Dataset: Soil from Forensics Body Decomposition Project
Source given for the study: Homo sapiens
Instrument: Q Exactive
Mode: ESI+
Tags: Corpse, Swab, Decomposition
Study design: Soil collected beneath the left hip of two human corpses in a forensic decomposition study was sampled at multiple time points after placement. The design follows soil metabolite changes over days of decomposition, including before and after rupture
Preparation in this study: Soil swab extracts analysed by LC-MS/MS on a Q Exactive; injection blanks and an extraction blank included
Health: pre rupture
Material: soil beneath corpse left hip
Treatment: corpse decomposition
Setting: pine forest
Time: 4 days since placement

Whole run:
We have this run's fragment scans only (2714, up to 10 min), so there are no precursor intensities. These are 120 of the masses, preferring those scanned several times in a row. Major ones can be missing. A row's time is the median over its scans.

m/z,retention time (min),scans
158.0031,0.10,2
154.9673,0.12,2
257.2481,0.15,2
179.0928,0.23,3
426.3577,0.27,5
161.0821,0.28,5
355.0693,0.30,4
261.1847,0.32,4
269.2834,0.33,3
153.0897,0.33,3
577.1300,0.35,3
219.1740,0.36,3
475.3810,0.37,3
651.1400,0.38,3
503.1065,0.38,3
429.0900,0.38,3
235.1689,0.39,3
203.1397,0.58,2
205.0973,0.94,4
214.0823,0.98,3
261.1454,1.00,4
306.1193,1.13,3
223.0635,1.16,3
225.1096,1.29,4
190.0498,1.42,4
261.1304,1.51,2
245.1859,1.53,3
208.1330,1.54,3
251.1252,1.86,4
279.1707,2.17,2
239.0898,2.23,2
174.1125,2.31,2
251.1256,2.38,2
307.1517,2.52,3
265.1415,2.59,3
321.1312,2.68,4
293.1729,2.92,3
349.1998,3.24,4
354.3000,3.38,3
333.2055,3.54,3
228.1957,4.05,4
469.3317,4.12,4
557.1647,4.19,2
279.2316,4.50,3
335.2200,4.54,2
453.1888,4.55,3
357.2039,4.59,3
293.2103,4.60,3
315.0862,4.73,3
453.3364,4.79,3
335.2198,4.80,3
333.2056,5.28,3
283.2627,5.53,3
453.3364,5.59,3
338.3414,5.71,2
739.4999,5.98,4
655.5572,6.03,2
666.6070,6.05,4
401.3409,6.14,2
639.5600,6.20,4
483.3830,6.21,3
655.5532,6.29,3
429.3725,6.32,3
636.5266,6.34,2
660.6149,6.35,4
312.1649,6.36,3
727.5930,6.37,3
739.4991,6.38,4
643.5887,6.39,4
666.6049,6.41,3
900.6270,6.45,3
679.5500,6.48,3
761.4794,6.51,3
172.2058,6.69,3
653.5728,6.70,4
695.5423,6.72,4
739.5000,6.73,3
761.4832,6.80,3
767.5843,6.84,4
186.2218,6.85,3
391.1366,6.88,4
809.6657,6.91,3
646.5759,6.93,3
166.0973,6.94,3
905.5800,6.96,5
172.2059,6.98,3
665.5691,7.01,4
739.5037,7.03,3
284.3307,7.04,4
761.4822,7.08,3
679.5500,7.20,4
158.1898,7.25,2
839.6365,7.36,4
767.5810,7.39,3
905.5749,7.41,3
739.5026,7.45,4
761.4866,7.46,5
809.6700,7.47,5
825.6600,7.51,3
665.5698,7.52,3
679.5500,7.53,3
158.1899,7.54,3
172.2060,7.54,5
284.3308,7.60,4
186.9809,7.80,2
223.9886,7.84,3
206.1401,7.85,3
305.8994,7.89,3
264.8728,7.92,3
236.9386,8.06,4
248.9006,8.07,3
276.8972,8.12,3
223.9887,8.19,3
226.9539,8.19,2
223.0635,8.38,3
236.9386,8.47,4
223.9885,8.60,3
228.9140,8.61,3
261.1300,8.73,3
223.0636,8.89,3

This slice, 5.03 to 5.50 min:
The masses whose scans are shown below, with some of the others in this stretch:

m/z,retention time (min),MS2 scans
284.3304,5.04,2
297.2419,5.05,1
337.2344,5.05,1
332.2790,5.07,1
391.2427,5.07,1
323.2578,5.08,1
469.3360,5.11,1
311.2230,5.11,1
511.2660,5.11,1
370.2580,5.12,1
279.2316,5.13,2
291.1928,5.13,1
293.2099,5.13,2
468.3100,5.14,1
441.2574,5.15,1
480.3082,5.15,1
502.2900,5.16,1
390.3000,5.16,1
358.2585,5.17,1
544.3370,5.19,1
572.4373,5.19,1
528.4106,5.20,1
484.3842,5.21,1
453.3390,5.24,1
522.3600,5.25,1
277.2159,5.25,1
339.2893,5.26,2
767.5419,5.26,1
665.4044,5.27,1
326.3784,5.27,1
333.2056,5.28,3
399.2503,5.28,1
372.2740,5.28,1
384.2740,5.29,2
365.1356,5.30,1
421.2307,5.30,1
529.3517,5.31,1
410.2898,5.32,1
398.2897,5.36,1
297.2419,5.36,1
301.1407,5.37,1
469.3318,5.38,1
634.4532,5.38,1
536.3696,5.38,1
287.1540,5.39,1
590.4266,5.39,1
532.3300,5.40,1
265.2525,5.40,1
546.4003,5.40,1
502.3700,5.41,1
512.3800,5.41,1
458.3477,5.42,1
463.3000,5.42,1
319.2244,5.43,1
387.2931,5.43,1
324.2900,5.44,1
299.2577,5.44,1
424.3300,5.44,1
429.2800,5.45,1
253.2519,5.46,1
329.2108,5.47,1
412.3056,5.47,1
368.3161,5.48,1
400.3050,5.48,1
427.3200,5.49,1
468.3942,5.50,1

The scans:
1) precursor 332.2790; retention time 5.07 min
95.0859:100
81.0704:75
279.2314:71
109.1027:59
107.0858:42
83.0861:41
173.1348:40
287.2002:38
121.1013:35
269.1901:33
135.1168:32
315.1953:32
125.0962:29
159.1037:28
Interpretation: Best ion formula, uncertain: C18H38NO4+. (p = 0.79).
Assigned peaks: 81.0704 C6H9+; 83.0861 C6H11+; 95.0859 C7H11+; 107.0858 C8H11+; 125.0962 C8H13O+; 135.1168 C10H15+; 279.2314 C18H31O2+ (loss of 2 H2O + NH3)

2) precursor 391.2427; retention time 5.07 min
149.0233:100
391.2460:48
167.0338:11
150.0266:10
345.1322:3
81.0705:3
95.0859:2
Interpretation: Best ion formula, uncertain: C21H36NaO5+. (p = 0.72).
Assigned peaks: 149.0233 C8H5O3+; 167.0338 C8H7O4+; 391.2460 precursor

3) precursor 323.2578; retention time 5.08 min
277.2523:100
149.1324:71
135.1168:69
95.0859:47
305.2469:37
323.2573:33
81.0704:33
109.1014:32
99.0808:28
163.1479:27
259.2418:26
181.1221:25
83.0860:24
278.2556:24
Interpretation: Ion C20H35O3+, likely [M+H]+ of C20H34O3; structure open. (p = 0.86). Likely class: Prenol lipids.
Assigned peaks: 81.0704 C6H9+; 83.0860 C6H11+; 95.0859 C7H11+; 99.0808 C6H11O+; 109.1014 C8H13+; 135.1168 C10H15+ (loss of C10H20O3); 149.1324 C11H17+ (loss of C9H18O3); 163.1479 C12H19+ (loss of C8H16O3); 181.1221 C11H17O2+ (loss of C9H18O); 259.2418 C19H31+ (loss of CH2O2 + H2O); 277.2523 C19H33O+ (loss of CH2O2); 305.2469 C20H33O2+ (loss of H2O); 323.2573 precursor
Candidates for C20H34O3 [M+H]+, with the chance of each: 0.13 Imbricatolic Acid, C=C1CCC2C(C)(C(=O)O)CCCC2(C)C1CCC(C)CCO; 0.87 none of these

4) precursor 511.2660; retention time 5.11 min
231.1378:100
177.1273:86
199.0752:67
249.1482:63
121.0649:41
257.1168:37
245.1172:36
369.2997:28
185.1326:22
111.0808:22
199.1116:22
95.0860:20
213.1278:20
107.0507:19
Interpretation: Ion C30H39O7+, likely [M+H]+ of C30H38O7; structure open. (p = 0.92). Likely class: Prenol lipids.
Assigned peaks: 95.0860 C7H11+; 111.0808 C7H11O+; 121.0649 C8H9O+; 177.1273 C12H17O+; 185.1326 C14H17+; 199.0752 C13H11O2+; 199.1116 C14H15O+; 213.1278 C15H17O+; 231.1378 C15H19O2+; 245.1172 C15H17O3+; 249.1482 C15H21O3+; 257.1168 C16H17O3+

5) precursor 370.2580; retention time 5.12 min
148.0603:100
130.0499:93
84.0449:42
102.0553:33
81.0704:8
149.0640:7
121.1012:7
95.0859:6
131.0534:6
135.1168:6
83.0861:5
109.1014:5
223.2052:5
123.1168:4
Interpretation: Ion C20H36NO5+, likely [M+H]+ of C20H35NO5; structure open. (p = 0.94). Likely class: Carboxylic acids and derivatives.
Assigned peaks: 81.0704 C6H9+; 83.0861 C6H11+; 84.0449 C4H6NO+; 95.0859 C7H11+; 102.0553 C4H8NO2+; 109.1014 C8H13+; 130.0499 C5H8NO3+; 135.1168 C10H15+; 148.0603 C5H10NO4+; 223.2052 C15H27O+ (loss of C5H9NO4)

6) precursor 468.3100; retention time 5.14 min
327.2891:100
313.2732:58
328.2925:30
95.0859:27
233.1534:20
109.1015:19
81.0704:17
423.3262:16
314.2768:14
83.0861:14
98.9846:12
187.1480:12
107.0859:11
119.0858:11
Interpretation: Best ion formula, uncertain: C29H42NO4+. (p = 0.79).
Assigned peaks: 81.0704 C6H9+; 83.0861 C6H11+; 95.0859 C7H11+; 107.0859 C8H11+; 109.1015 C8H13+; 119.0858 C9H11+; 187.1480 C14H19+; 233.1534 C15H21O2+; 313.2732 C19H37O3+ (loss of C10H5NO)

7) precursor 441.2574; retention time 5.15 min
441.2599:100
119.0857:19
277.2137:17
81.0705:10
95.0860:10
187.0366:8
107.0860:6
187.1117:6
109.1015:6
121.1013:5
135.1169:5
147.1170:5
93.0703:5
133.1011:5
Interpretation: Small ions: 147.1170 C11H15+, 135.1169 C10H15+, 133.1011 C10H13+, 119.0857 C9H11+, 109.1015 C8H13+, 107.0860 C8H11+, 95.0860 C7H11+, 93.0703 C7H9+, 81.0705 C6H9+. Formula: undetermined. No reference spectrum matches.

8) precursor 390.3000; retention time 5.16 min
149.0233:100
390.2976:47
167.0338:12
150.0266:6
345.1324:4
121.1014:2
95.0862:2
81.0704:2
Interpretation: Best ion formula, uncertain: C24H40NO3+. (p = 0.52). Likely class: Benzene and substituted derivatives.
Assigned peaks: 149.0233 C8H5O3+; 390.2976 precursor

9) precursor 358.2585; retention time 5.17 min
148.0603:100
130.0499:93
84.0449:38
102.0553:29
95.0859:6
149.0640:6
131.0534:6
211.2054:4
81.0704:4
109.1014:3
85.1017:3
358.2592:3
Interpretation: C19H35NO5, [M+H]+, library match (level 2). SMILES CCCCCCCCCCCCCC(=O)NC(CCC(=O)O)C(=O)O Chain isomers are possible.
Assigned peaks: 81.0704 C6H9+; 84.0449 C4H6NO+; 85.1017 C6H13+; 95.0859 C7H11+; 102.0553 C4H8NO2+; 109.1014 C8H13+; 130.0499 C5H8NO3+; 148.0603 C5H10NO4+; 211.2054 C14H27O+ (loss of C5H9NO4); 358.2592 precursor

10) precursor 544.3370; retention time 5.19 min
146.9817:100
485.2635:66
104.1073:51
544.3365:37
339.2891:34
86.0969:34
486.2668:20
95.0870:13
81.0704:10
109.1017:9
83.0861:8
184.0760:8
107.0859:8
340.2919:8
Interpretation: [M+Na]+ of C26H52NO7P. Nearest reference: LPC 18:1; the fit is partial. The chain is known only by its carbons and double bonds. (lysophosphatidylcholine).
Assigned peaks: 81.0704 C6H9+; 83.0861 C6H11+; 86.0969 C5H12N+; 104.1073 C5H14NO+; 109.1017 C8H13+; 146.9817 C2H5NaO4P+; 339.2891 C21H39O3+; 485.2635 C23H43NaO7P+ (loss of C3H9N); 544.3365 precursor

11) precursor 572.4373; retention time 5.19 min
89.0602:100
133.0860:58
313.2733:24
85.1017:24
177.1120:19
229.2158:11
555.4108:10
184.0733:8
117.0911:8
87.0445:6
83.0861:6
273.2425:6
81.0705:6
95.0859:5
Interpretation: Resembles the [M+NH4]+ spectrum of Polidocanol (CCCCCCCCCCCCOCCOCCOCCOCCOCCOCCOCCOCCOCCO, m/z 600.4681); the precursor differs by -C2H4. Likely C28H58O10, observed as [M+NH4]+. Treat the relationship as a lead only.
Assigned peaks: 83.0861 C6H11+; 85.1017 C6H13+; 87.0445 C4H7O2+; 89.0602 C4H9O2+; 117.0911 C6H13O2+; 133.0860 C6H13O3+; 177.1120 C8H17O4+; 229.2158 C14H29O2+; 273.2425 C16H33O3+; 555.4108 C28H59O10+ (loss of NH3)

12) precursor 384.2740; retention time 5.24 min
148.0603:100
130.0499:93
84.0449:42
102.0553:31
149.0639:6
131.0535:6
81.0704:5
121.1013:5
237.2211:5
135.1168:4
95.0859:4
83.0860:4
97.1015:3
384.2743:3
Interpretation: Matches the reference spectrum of FA 16:1 amide of glutamic acid: C21H37NO5, ion [M+H]+. The chain is known only by its carbons and double bonds. Compound class: N-acyl amide.
Assigned peaks: 81.0704 C6H9+; 83.0860 C6H11+; 84.0449 C4H6NO+; 95.0859 C7H11+; 97.1015 C7H13+; 102.0553 C4H8NO2+; 130.0499 C5H8NO3+; 135.1168 C10H15+; 148.0603 C5H10NO4+; 237.2211 C16H29O+ (loss of C5H9NO4); 384.2743 precursor

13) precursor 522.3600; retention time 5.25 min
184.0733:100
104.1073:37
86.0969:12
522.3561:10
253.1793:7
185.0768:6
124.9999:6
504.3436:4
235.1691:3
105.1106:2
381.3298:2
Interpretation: Small ions: 104.1073 C5H14NO+, 86.0969 C5H12N+. Formula: undetermined. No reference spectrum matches.

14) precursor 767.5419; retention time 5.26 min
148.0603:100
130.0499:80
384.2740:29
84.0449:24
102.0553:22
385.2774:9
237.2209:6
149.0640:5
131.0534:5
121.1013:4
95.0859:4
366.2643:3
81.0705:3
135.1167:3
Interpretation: Appears at about the same time as scan 12, and together they fit one molecule, C21H37NO5, as [M+H]+ there and [2M+H]+ here. The ion is then C42H75N2O10+.
Assigned peaks: 84.0449 C4H6NO+; 95.0859 C7H11+; 102.0553 C4H8NO2+; 130.0499 C5H8NO3+; 148.0603 C5H10NO4+; 237.2209 C16H29O+; 384.2740 C21H38NO5+

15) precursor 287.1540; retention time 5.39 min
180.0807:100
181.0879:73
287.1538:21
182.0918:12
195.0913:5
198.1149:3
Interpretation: Ion C20H19N2+, likely [M+H]+ of C20H18N2; structure open. (p = 0.72).
Assigned peaks: 180.0807 C13H10N+ (loss of C7H9N); 181.0879 C13H11N+•; 195.0913 C13H11N2+ (loss of C7H8); 287.1538 precursor

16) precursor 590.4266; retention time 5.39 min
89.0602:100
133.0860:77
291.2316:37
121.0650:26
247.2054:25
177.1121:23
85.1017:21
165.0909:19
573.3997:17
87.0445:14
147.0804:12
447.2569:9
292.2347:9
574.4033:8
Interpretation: [M+NH4]+ of C31H56O9; a weak lead is CCCCCCCCCc1ccc(OCCOCCOCCOCCOCCOCCOCCOCCO)cc1 or something close to it. (p = 0.52). Likely class: Phenol ethers.
Assigned peaks: 85.1017 C6H13+; 87.0445 C4H7O2+; 121.0650 C8H9O+; 147.0804 C10H11O+; 165.0909 C10H13O2+; 247.2054 C17H27O+; 291.2316 C19H31O2+; 573.3997 C31H57O9+ (loss of NH3)
Candidates for C31H56O9 [M+NH4]+, with the chance of each: 0.30 CCCCCCCCCc1ccc(OCCOCCOCCOCCOCCOCCOCCOCCO)cc1; 0.20 CCCCCCC(C)(C)c1ccc(OCCOCCOCCOCCOCCOCCOCCOCCO)cc1; 0.50 none of these

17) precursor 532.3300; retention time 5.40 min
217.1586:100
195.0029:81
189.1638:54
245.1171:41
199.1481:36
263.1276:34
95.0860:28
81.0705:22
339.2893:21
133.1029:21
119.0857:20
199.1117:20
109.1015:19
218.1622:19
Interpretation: Small ions: 119.0857 C9H11+, 109.1015 C8H13+, 95.0860 C7H11+, 81.0705 C6H9+. Formula: undetermined. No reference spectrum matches.

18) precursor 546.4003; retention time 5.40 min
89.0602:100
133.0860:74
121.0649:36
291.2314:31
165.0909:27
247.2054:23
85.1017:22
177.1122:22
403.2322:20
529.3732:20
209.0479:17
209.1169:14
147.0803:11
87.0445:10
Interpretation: [M+NH4]+ of C29H52O8; a weak lead is CCCCCCCCCc1ccc(OCCOCCOCCOCCOCCOCCOCCO)cc1 or something close to it. (p = 0.52). Likely class: Benzene and substituted derivatives.
Assigned peaks: 85.1017 C6H13+; 87.0445 C4H7O2+; 121.0649 C8H9O+; 147.0803 C10H11O+; 165.0909 C10H13O2+; 209.1169 C12H17O3+; 247.2054 C17H27O+; 291.2314 C19H31O2+; 403.2322 C20H35O8+ (loss of C9H21N); 529.3732 C29H53O8+ (loss of NH3)
Candidates for C29H52O8 [M+NH4]+, with the chance of each: 0.22 CCCCCCCCCc1ccc(OCCOCCOCCOCCOCCOCCOCCO)cc1; 0.18 CCCCCCC(C)(C)c1ccc(OCCOCCOCCOCCOCCOCCOCCO)cc1; 0.60 none of these

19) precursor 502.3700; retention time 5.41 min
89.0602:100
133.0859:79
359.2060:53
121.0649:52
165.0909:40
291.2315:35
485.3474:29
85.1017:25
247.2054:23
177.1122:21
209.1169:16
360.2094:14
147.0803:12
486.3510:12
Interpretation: Small ions: 133.0859 C6H13O3+, 121.0649 C8H9O+, 89.0602 C4H9O2+, 85.1017 C6H13+. Candidate ion formulas, none certain: C25H53NNaO7+, score 0.10. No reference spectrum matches.

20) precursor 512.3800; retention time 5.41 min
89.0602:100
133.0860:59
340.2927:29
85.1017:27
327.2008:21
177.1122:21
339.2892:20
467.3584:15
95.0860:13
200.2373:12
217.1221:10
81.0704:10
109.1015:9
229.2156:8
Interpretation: Neutral losses: CH3NO to 467.3584. Small ions: 133.0860 C6H13O3+, 109.1015 C8H13+, 95.0860 C7H11+, 89.0602 C4H9O2+, 85.1017 C6H13+, 81.0704 C6H9+. Candidate ion formulas, none certain: C25H54NO9+, score 0.18. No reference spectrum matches.

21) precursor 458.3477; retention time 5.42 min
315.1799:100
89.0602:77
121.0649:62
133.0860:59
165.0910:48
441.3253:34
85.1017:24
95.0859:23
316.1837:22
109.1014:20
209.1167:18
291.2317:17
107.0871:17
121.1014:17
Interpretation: Ion C25H48NO6+, likely [M+NH4]+ of C25H44O6; structure open. (p = 0.94). Likely class: Benzene and substituted derivatives.
Assigned peaks: 85.1017 C6H13+; 95.0859 C7H11+; 109.1014 C8H13+; 121.0649 C8H9O+; 165.0910 C10H13O2+; 209.1167 C12H17O3+; 315.1799 C16H27O6+ (loss of C9H21N)
Candidates for C25H44O6 [M+NH4]+, with the chance of each: 0.28 CCCCCCC(C)(C)c1ccc(OCCOCCOCCOCCOCCO)cc1; 0.14 CCCCCCCCCc1ccc(OCCOCCOCCOCCOCCO)cc1; 0.58 none of these

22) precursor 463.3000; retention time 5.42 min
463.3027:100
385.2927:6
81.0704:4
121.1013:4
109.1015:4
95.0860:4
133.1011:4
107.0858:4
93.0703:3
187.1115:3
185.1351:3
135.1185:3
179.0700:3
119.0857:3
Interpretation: Small ions: 133.1011 C10H13+, 119.0857 C9H11+, 109.1015 C8H13+, 107.0858 C8H11+, 95.0860 C7H11+, 93.0703 C7H9+, 81.0704 C6H9+. Formula: undetermined. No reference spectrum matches.

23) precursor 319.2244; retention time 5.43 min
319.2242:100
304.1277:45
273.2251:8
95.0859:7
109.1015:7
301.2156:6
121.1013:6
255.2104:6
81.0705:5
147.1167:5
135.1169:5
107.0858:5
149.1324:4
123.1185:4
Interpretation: The ion is C18H32NaO3+. This ion alone may not settle the call.

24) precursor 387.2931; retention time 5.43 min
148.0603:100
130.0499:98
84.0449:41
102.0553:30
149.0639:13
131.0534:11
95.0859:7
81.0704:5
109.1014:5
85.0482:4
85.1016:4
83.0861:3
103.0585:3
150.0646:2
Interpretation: [M+H]+ of C21H39NO5; probably N-Palmitoyl glutamic acid, CCCCCCCCCCCCCCCC(=O)NC(CCC(=O)O)C(=O)O or a near isomer. (p = 0.78) Likely class: Carboxylic acids and derivatives. The selected precursor is its M+1 isotope peak.

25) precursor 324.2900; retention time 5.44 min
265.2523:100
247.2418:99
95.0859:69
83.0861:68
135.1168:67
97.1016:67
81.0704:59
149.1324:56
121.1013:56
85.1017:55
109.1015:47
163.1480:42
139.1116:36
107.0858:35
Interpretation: The ion is C20H38NO2+. (p = 0.98).
Assigned peaks: 81.0704 C6H9+; 83.0861 C6H11+; 85.1017 C6H13+; 95.0859 C7H11+; 97.1016 C7H13+; 107.0858 C8H11+; 109.1015 C8H13+; 135.1168 C10H15+ (loss of C10H23NO2); 139.1116 C9H15O+ (loss of C11H23NO); 149.1324 C11H17+ (loss of C9H21NO2); 163.1480 C12H19+ (loss of C8H19NO2); 247.2418 C18H31+ (loss of C2H7NO2); 265.2523 C18H33O+ (loss of C2H5NO)

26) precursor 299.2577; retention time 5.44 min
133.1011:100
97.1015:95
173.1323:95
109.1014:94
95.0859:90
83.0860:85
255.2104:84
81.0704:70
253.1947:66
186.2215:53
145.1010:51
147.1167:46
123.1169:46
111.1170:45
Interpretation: The ion is C18H35O3+. (p = 1.00).
Assigned peaks: 81.0704 C6H9+; 83.0860 C6H11+; 95.0859 C7H11+; 97.1015 C7H13+; 109.1014 C8H13+ (loss of C10H22O3); 111.1170 C8H15+ (loss of C10H20O3); 123.1169 C9H15+ (loss of C9H20O3); 133.1011 C10H13+; 145.1010 C11H13+; 147.1167 C11H15+

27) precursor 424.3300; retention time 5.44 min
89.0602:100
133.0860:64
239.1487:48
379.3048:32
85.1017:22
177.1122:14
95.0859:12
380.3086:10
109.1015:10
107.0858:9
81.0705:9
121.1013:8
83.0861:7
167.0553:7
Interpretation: Small ions: 133.0860 C6H13O3+, 109.1015 C8H13+, 107.0858 C8H11+, 95.0859 C7H11+, 89.0602 C4H9O2+, 85.1017 C6H13+, 83.0861 C6H11+, 81.0705 C6H9+. Formula: undetermined. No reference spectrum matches.

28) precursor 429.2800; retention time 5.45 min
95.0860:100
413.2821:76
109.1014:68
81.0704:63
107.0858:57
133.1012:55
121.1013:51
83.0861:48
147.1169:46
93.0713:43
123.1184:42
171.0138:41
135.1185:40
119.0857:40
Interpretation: Small ions: 147.1169 C11H15+, 133.1012 C10H13+, 119.0857 C9H11+, 109.1014 C8H13+, 107.0858 C8H11+, 95.0860 C7H11+, 83.0861 C6H11+, 81.0704 C6H9+. Formula: undetermined. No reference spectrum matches.

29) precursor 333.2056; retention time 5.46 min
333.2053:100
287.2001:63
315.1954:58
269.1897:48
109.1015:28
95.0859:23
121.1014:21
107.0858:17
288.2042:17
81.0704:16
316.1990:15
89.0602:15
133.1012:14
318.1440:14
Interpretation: Ion C20H29O4+, likely [M+H]+ of C20H28O4; structure open. (p = 0.93).
Assigned peaks: 81.0704 C6H9+; 95.0859 C7H11+; 107.0858 C8H11+; 109.1015 C8H13+; 133.1012 C10H13+; 269.1897 C19H25O+ (loss of CH2O2 + H2O); 287.2001 C19H27O2+ (loss of CH2O2); 315.1954 C20H27O3+ (loss of H2O); 333.2053 precursor

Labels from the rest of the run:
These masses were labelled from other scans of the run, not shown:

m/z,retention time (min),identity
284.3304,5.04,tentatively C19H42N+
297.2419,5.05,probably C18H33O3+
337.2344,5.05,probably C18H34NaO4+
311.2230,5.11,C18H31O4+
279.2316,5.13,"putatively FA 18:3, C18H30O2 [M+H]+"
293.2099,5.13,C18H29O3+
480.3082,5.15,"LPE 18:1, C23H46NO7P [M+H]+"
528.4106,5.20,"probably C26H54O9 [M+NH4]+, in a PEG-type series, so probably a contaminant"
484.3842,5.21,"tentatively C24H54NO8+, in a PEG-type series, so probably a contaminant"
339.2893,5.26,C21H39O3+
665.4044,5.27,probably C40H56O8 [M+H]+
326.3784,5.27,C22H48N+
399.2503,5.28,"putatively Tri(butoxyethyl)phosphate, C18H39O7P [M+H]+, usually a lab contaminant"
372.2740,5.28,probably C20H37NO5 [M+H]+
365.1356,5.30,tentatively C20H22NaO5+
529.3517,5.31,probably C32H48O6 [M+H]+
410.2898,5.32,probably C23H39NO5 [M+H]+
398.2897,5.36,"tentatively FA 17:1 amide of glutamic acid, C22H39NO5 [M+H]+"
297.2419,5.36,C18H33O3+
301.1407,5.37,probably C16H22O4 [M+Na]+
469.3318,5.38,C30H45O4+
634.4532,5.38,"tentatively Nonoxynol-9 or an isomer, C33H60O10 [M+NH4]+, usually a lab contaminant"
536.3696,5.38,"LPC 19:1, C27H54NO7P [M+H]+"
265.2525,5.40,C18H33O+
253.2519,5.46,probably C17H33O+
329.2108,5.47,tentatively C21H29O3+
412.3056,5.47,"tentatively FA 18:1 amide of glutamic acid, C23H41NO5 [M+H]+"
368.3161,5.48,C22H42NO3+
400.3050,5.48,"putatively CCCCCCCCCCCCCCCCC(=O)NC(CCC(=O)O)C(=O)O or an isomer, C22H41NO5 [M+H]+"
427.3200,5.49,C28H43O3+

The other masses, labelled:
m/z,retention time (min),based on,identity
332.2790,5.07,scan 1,tentatively C18H38NO4+
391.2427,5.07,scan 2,tentatively C21H36NaO5+
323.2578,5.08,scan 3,probably C20H34O3 [M+H]+
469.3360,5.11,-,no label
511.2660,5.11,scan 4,probably C30H38O7 [M+H]+
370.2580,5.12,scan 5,probably C20H35NO5 [M+H]+
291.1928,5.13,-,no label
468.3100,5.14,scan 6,tentatively C29H42NO4+
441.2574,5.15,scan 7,no label
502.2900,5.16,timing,probably [M+Na]+ of the molecule that gives 480.3082 (LPE 18:1)
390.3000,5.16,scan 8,tentatively C24H40NO3+
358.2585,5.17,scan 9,"putatively CCCCCCCCCCCCCC(=O)NC(CCC(=O)O)C(=O)O or an isomer, C19H35NO5 [M+H]+"
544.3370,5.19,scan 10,"tentatively LPC 18:1 or an isomer, C26H52NO7P [M+Na]+"
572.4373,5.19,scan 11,"probably C28H58O10 [M+NH4]+, in a PEG-type series, so probably a contaminant"
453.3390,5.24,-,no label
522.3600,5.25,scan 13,no label
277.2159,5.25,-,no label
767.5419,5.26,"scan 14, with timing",probably [2M+H]+ of the molecule that gives 384.2740 (putatively FA 16:1 amide of glutamic acid)
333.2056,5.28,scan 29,probably C20H28O4 [M+H]+
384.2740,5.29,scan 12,"putatively FA 16:1 amide of glutamic acid, C21H37NO5 [M+H]+"
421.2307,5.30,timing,"probably [M+Na]+ of the molecule that gives 399.2503 (putatively Tri(butoxyethyl)phosphate), usually a lab contaminant"
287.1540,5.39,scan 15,probably C20H18N2 [M+H]+
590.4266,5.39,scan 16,"tentatively CCCCCCCCCc1ccc(OCCOCCOCCOCCOCCOCCOCCOCCO)cc1 or an isomer, C31H56O9 [M+NH4]+, usually a lab contaminant"
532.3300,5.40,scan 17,no label
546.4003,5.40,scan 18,"tentatively CCCCCCCCCc1ccc(OCCOCCOCCOCCOCCOCCOCCO)cc1 or an isomer, C29H52O8 [M+NH4]+, usually a lab contaminant"
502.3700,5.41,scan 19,no label
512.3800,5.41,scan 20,no label
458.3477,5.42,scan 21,probably C25H44O6 [M+NH4]+
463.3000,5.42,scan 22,no label
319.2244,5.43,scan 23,probably C18H32NaO3+
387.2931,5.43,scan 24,perhaps an isotope peak of C21H40NO5+
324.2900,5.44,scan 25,C20H38NO2+
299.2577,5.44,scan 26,C18H35O3+
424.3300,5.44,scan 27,no label
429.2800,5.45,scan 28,no label
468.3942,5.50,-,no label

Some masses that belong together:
- At 5.15 min, 2 masses probably come from one molecule, LPE 18:1 (C23H46NO7P): 480.3082 [M+H]+ and 502.2900 [M+Na]+.
- At 5.28 min, 2 masses probably come from one molecule, putatively Tri(butoxyethyl)phosphate (C18H39O7P), usually a lab contaminant: 399.2503 [M+H]+ and 421.2307 [M+Na]+.
- At 5.29 min, 2 masses probably come from one molecule, putatively FA 16:1 amide of glutamic acid (C21H37NO5): 384.2740 [M+H]+ and 767.5419 [2M+H]+.